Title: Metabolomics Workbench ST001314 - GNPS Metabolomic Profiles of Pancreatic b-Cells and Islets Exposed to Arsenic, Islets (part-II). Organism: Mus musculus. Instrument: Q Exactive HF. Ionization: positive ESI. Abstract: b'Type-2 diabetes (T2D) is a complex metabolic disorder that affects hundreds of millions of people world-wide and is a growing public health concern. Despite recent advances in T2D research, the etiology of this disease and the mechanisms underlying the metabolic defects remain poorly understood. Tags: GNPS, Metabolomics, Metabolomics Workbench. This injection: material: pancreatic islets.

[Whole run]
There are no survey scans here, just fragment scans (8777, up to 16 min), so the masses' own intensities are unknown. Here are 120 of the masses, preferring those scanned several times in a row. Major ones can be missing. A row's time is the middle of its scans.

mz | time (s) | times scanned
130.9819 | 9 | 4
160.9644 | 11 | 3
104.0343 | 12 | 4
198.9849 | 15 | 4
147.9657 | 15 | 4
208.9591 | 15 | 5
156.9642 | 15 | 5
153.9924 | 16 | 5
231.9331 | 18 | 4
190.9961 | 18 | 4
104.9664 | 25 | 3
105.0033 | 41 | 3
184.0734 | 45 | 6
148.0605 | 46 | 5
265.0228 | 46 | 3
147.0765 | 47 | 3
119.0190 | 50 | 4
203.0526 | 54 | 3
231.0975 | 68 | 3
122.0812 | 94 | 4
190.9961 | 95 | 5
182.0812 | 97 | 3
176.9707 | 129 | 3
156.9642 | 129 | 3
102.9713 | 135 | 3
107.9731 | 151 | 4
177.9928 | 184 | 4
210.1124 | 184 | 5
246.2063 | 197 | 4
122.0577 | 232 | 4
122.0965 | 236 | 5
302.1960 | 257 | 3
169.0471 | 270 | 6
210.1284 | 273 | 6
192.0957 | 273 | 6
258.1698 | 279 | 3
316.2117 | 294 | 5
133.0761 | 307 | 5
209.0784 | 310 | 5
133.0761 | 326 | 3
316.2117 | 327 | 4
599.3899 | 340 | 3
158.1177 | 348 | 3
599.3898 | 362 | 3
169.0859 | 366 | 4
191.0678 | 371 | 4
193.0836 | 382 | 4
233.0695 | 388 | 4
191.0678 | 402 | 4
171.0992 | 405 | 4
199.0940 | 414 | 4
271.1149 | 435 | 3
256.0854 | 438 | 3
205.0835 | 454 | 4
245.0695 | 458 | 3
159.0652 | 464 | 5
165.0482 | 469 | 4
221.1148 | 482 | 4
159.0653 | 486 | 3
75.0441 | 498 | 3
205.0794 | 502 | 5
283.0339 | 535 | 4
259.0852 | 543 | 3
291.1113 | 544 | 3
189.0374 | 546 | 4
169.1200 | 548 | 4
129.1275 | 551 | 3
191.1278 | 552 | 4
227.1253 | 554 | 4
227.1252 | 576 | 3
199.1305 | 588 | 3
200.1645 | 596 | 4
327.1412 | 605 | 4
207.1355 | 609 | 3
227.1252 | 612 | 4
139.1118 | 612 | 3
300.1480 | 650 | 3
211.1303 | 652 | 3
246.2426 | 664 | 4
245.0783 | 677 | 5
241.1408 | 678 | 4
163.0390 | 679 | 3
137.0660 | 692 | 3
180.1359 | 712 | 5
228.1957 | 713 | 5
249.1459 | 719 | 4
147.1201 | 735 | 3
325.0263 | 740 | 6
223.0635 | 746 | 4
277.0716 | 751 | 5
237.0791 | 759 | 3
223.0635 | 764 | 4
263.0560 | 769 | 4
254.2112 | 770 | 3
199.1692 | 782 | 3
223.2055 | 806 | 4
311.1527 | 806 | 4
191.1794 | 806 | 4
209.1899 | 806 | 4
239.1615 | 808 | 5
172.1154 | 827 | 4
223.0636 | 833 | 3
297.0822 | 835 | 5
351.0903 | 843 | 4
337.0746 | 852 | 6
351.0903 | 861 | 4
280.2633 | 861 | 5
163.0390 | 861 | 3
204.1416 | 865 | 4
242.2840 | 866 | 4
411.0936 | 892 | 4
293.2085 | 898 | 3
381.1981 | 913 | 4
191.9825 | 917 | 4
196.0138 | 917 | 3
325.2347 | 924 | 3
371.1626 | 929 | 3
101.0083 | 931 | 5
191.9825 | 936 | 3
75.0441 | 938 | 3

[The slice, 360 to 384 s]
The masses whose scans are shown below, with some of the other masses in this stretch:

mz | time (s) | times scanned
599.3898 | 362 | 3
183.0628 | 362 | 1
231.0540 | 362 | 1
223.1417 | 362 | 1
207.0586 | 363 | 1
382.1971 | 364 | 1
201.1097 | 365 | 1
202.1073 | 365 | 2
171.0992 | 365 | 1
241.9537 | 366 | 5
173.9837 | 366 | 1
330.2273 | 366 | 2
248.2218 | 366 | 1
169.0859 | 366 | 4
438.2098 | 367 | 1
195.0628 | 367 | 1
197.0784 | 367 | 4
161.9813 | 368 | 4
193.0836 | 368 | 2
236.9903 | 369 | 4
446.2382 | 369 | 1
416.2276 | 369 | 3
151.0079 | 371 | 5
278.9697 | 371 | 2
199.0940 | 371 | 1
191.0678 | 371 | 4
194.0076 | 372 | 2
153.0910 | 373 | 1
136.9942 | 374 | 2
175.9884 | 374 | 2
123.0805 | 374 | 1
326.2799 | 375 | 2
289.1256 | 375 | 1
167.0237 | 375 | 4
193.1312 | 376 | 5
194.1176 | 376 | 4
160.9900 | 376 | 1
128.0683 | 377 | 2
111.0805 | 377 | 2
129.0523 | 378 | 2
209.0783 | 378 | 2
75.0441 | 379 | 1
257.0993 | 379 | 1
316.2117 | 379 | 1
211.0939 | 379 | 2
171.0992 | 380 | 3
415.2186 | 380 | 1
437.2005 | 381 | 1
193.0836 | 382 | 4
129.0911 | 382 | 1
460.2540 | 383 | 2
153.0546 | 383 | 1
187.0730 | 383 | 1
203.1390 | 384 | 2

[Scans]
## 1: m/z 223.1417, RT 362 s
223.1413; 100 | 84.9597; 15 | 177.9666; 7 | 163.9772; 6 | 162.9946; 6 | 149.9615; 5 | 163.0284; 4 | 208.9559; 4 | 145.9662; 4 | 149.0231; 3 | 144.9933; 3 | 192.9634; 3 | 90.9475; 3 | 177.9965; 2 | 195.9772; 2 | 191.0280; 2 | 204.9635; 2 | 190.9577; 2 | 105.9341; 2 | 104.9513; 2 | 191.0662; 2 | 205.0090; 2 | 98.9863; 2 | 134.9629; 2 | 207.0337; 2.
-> Best ion formula, uncertain: C10H20N2NaO2+. Another ion of the same compound would help confirm this.

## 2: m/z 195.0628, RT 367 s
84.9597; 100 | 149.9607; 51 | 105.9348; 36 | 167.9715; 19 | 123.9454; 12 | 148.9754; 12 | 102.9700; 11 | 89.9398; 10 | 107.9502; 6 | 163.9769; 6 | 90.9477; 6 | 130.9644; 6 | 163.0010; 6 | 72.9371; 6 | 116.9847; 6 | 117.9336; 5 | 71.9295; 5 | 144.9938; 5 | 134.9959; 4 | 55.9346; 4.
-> Likely inorganic or metal-containing ion. (p = 0.80)

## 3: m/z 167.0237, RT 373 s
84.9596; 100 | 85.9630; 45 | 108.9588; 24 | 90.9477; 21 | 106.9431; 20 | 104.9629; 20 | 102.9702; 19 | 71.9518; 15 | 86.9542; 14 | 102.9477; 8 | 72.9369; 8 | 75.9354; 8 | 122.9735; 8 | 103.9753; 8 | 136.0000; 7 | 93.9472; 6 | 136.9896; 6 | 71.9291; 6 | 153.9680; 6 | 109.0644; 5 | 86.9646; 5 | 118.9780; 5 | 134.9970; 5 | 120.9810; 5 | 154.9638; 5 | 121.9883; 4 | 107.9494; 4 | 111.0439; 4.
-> Likely inorganic or metal-containing ion. (p = 0.80)

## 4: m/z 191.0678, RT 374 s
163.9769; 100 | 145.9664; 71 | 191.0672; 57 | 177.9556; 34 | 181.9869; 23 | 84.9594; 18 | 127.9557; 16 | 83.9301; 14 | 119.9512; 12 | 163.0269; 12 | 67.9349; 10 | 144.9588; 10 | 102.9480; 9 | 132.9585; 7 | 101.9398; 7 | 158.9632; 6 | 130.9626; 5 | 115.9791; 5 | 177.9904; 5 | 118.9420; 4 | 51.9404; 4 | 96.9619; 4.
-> Likely inorganic or metal-containing ion. (p = 0.80)

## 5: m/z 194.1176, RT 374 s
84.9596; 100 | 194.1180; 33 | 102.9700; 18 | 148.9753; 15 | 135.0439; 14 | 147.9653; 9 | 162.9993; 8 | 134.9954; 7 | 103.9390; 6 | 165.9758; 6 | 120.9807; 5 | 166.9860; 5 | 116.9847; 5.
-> Best ion formula, uncertain: C11H16NO2+. This spectrum alone may not be enough to confirm it. Much of the strong signal is not assigned to this ion.

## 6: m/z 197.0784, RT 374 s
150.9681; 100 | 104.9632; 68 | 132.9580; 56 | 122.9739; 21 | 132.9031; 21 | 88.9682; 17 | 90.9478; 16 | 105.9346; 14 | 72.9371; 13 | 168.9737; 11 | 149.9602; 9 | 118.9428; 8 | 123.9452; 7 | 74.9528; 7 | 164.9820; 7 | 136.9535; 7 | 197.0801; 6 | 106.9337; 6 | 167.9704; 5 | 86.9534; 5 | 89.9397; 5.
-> Likely inorganic or metal-containing ion. (p = 0.80)

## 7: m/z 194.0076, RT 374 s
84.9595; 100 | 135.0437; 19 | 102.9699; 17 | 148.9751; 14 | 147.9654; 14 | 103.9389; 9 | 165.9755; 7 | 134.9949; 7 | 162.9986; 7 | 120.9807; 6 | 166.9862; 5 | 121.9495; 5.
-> Likely inorganic or metal-containing ion. (p = 0.80)

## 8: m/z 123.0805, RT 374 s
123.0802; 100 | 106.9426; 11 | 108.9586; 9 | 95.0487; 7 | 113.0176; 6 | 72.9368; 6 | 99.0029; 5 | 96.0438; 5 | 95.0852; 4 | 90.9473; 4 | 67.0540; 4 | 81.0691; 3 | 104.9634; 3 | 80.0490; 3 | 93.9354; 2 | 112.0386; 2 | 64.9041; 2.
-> C8H11O+; most likely C8H10O as [M+H]+. No structure assigned.

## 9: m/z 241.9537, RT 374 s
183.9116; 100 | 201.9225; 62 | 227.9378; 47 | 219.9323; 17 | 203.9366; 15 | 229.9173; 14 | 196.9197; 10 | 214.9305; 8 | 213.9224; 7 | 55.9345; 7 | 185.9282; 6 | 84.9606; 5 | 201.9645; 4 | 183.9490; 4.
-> Likely inorganic or metal-containing ion. (p = 0.80)

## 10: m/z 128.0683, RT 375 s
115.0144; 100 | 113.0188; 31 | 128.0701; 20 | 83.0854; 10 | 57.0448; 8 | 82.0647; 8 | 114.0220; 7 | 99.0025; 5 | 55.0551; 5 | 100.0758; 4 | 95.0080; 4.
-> The ion is C4H11NNaO2+. Another ion of the same compound would help confirm this. Much of the strong signal is not assigned to this ion.

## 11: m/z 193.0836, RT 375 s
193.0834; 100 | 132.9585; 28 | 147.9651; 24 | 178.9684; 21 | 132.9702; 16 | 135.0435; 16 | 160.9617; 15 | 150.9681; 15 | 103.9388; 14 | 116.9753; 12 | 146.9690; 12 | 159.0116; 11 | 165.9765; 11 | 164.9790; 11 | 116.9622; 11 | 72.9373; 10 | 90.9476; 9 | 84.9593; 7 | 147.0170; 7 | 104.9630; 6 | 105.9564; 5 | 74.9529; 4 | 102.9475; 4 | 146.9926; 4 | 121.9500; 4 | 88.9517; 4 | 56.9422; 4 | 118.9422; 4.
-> The ion is C9H14NaO3+. May be an in-source fragment. Much of the strong signal is not assigned to this ion.

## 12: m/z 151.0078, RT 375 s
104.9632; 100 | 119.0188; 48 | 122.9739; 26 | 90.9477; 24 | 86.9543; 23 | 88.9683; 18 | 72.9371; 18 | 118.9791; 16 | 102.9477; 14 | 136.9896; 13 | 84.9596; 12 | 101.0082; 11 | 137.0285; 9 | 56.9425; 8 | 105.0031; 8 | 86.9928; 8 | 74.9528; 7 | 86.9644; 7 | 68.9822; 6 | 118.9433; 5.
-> Likely inorganic or metal-containing ion. (p = 0.80)

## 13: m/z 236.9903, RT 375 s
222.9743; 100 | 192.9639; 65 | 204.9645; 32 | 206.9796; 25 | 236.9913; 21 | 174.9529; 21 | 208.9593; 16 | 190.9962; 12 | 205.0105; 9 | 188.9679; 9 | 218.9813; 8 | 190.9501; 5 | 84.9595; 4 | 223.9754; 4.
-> Likely inorganic or metal-containing ion. (p = 0.80)

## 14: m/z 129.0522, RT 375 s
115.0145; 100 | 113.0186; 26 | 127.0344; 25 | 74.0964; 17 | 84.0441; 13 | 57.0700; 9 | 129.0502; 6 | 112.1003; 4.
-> Reads as magnesium adduct ion (MgC6H10Na+). (p = 0.62)

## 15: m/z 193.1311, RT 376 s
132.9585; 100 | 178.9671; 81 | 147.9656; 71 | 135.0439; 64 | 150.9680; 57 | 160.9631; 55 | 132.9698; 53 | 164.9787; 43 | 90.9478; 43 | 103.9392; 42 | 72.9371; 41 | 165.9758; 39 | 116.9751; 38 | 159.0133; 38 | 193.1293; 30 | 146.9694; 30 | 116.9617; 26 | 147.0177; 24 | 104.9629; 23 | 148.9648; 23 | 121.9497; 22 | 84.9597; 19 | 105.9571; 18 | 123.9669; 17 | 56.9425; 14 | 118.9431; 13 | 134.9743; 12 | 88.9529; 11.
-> Likely inorganic or metal-containing ion. (p = 0.80)

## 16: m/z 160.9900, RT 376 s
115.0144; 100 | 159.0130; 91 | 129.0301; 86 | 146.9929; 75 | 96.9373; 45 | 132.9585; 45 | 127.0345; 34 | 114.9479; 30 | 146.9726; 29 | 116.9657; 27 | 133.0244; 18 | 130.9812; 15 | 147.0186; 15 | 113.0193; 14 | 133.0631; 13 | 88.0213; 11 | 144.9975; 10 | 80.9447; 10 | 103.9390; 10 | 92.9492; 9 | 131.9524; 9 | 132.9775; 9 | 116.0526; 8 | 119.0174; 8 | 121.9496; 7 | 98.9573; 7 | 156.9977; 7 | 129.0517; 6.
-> Losses from the precursor: C2H4 to 132.9585, C2H6O to 114.9479.

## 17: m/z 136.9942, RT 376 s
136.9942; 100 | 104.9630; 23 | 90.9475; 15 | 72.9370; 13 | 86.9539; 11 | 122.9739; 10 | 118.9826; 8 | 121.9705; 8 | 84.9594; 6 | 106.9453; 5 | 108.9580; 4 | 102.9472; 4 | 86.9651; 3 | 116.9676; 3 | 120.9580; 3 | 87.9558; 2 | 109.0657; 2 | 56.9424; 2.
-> Likely inorganic or metal-containing ion. (p = 0.80)

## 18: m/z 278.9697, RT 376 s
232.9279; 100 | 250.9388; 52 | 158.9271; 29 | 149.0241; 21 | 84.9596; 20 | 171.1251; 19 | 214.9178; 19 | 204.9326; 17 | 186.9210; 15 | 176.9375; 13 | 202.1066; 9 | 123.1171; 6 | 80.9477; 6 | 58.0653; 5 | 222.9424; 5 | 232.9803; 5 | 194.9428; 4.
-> Likely inorganic or metal-containing ion. A better scan would help confirm this. (p = 0.78)

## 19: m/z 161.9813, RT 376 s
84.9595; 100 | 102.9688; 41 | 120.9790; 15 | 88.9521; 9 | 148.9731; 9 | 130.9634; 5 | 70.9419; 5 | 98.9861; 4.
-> Likely inorganic or metal-containing ion. (p = 0.80)

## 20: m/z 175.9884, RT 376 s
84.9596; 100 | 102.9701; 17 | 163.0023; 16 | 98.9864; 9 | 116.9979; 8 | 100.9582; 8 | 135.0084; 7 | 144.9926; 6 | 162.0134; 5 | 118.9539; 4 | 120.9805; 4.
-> Likely inorganic or metal-containing ion. (p = 0.80)

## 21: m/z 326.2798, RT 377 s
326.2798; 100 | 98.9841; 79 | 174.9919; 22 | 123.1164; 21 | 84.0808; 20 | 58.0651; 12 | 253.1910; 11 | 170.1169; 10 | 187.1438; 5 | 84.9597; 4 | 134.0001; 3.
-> The ion is C18H36N3O2+. A better scan would help confirm this.

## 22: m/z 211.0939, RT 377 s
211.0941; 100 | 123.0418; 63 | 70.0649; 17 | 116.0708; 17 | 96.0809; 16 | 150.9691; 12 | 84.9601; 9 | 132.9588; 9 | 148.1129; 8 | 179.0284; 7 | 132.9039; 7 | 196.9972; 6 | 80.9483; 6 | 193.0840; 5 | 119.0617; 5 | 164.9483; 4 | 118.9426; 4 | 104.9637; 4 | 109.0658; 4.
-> Unknown.

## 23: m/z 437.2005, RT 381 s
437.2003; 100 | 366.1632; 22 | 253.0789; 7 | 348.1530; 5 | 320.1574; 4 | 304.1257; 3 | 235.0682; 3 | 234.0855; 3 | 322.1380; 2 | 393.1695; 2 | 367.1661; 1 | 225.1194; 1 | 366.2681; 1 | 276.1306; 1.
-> C18H30N4NaO7+; most likely C18H30N4O7 as [M+Na]+. No structure assigned. (p = 0.77). Likely class: Polypeptides. Another ion of the same compound would help confirm this.
Fragment ions:
437.2003 = C18H30N4NaO7+ precursor
366.1632 = C15H25N3NaO6+ loss of C3H5NO
348.1530 = C15H23N3NaO5+ loss of C3H7NO2
322.1380 = C15H23NaO6+•
320.1574 = C14H23N3NaO4+ loss of C4H7NO3
304.1257 = C13H19N3NaO4+ loss of C5H11NO3
276.1306 = C12H19N3NaO3+ loss of C6H11NO4
253.0789 = C9H14N2NaO5+ loss of C9H16N2O2
235.0682 = C9H12N2NaO4+
234.0855 = C9H13N3NaO3+
225.1194 = C6H17N4O5+

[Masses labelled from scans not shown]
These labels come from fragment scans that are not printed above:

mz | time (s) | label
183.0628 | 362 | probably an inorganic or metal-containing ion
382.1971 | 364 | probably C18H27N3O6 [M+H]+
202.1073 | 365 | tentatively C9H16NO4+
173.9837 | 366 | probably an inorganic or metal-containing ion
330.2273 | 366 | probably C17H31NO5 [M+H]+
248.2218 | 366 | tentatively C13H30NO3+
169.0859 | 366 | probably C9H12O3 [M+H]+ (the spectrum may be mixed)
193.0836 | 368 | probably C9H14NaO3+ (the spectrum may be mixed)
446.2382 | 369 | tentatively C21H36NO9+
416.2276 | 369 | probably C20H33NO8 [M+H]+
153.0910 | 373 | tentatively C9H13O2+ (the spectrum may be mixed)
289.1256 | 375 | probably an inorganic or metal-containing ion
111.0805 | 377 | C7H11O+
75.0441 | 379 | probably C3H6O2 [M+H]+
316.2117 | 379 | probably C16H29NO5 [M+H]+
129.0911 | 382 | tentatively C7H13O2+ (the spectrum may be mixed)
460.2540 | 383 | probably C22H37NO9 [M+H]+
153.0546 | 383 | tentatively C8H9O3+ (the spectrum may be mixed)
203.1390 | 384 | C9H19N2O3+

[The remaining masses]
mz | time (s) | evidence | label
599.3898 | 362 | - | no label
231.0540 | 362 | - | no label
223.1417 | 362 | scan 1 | tentatively C10H20N2NaO2+
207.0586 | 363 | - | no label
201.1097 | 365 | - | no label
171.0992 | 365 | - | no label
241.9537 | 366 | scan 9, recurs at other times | probably an inorganic or metal-containing ion (perhaps background, or a peak's tail)
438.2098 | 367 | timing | probably [M+Na]+ of the molecule that gives 416.2276 (C20H33NO8)
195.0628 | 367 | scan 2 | probably an inorganic or metal-containing ion
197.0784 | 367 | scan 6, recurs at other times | probably an inorganic or metal-containing ion (perhaps background, or a peak's tail)
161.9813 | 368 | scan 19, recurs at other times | probably an inorganic or metal-containing ion (perhaps background, or a peak's tail)
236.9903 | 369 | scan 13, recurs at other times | probably an inorganic or metal-containing ion (perhaps background, or a peak's tail)
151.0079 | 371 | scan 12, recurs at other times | probably an inorganic or metal-containing ion (perhaps background, or a peak's tail)
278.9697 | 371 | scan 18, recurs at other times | probably an inorganic or metal-containing ion (perhaps background, or a peak's tail)
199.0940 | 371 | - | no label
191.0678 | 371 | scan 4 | probably an inorganic or metal-containing ion
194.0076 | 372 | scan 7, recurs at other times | probably an inorganic or metal-containing ion (perhaps background, or a peak's tail)
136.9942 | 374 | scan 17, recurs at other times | probably an inorganic or metal-containing ion (perhaps background, or a peak's tail)
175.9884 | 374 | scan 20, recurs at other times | probably an inorganic or metal-containing ion (perhaps background, or a peak's tail)
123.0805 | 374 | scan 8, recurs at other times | probably C8H10O [M+H]+ (perhaps background, or a peak's tail)
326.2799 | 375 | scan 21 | probably C18H36N3O2+
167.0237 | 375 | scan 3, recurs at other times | probably an inorganic or metal-containing ion (perhaps background, or a peak's tail)
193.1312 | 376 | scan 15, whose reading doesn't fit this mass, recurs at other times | no label (perhaps background, or a peak's tail)
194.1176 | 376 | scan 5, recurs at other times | tentatively C11H16NO2+ (the spectrum may be mixed) (perhaps background, or a peak's tail)
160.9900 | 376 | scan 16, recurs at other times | no label (perhaps background, or a peak's tail)
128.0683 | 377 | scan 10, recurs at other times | probably C4H11NNaO2+ (the spectrum may be mixed) (perhaps background, or a peak's tail)
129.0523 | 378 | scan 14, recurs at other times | probably a magnesium adduct ion (perhaps background, or a peak's tail)
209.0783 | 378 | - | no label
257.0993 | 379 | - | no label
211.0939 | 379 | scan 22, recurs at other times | no label (perhaps background, or a peak's tail)
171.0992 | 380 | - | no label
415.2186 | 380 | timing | probably [M+H]+ of the molecule that gives 437.2005 (C18H30N4O7)
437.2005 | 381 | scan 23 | probably C18H30N4O7 [M+Na]+
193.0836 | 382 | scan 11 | probably C9H14NaO3+ (the spectrum may be mixed)
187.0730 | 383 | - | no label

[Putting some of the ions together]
- At 369 s, 2 masses probably come from one molecule, C20H33NO8: 416.2276 [M+H]+ and 438.2098 [M+Na]+.
- At 381 s, 2 masses probably come from one molecule, C18H30N4O7: 437.2005 [M+Na]+ and 415.2186 [M+H]+.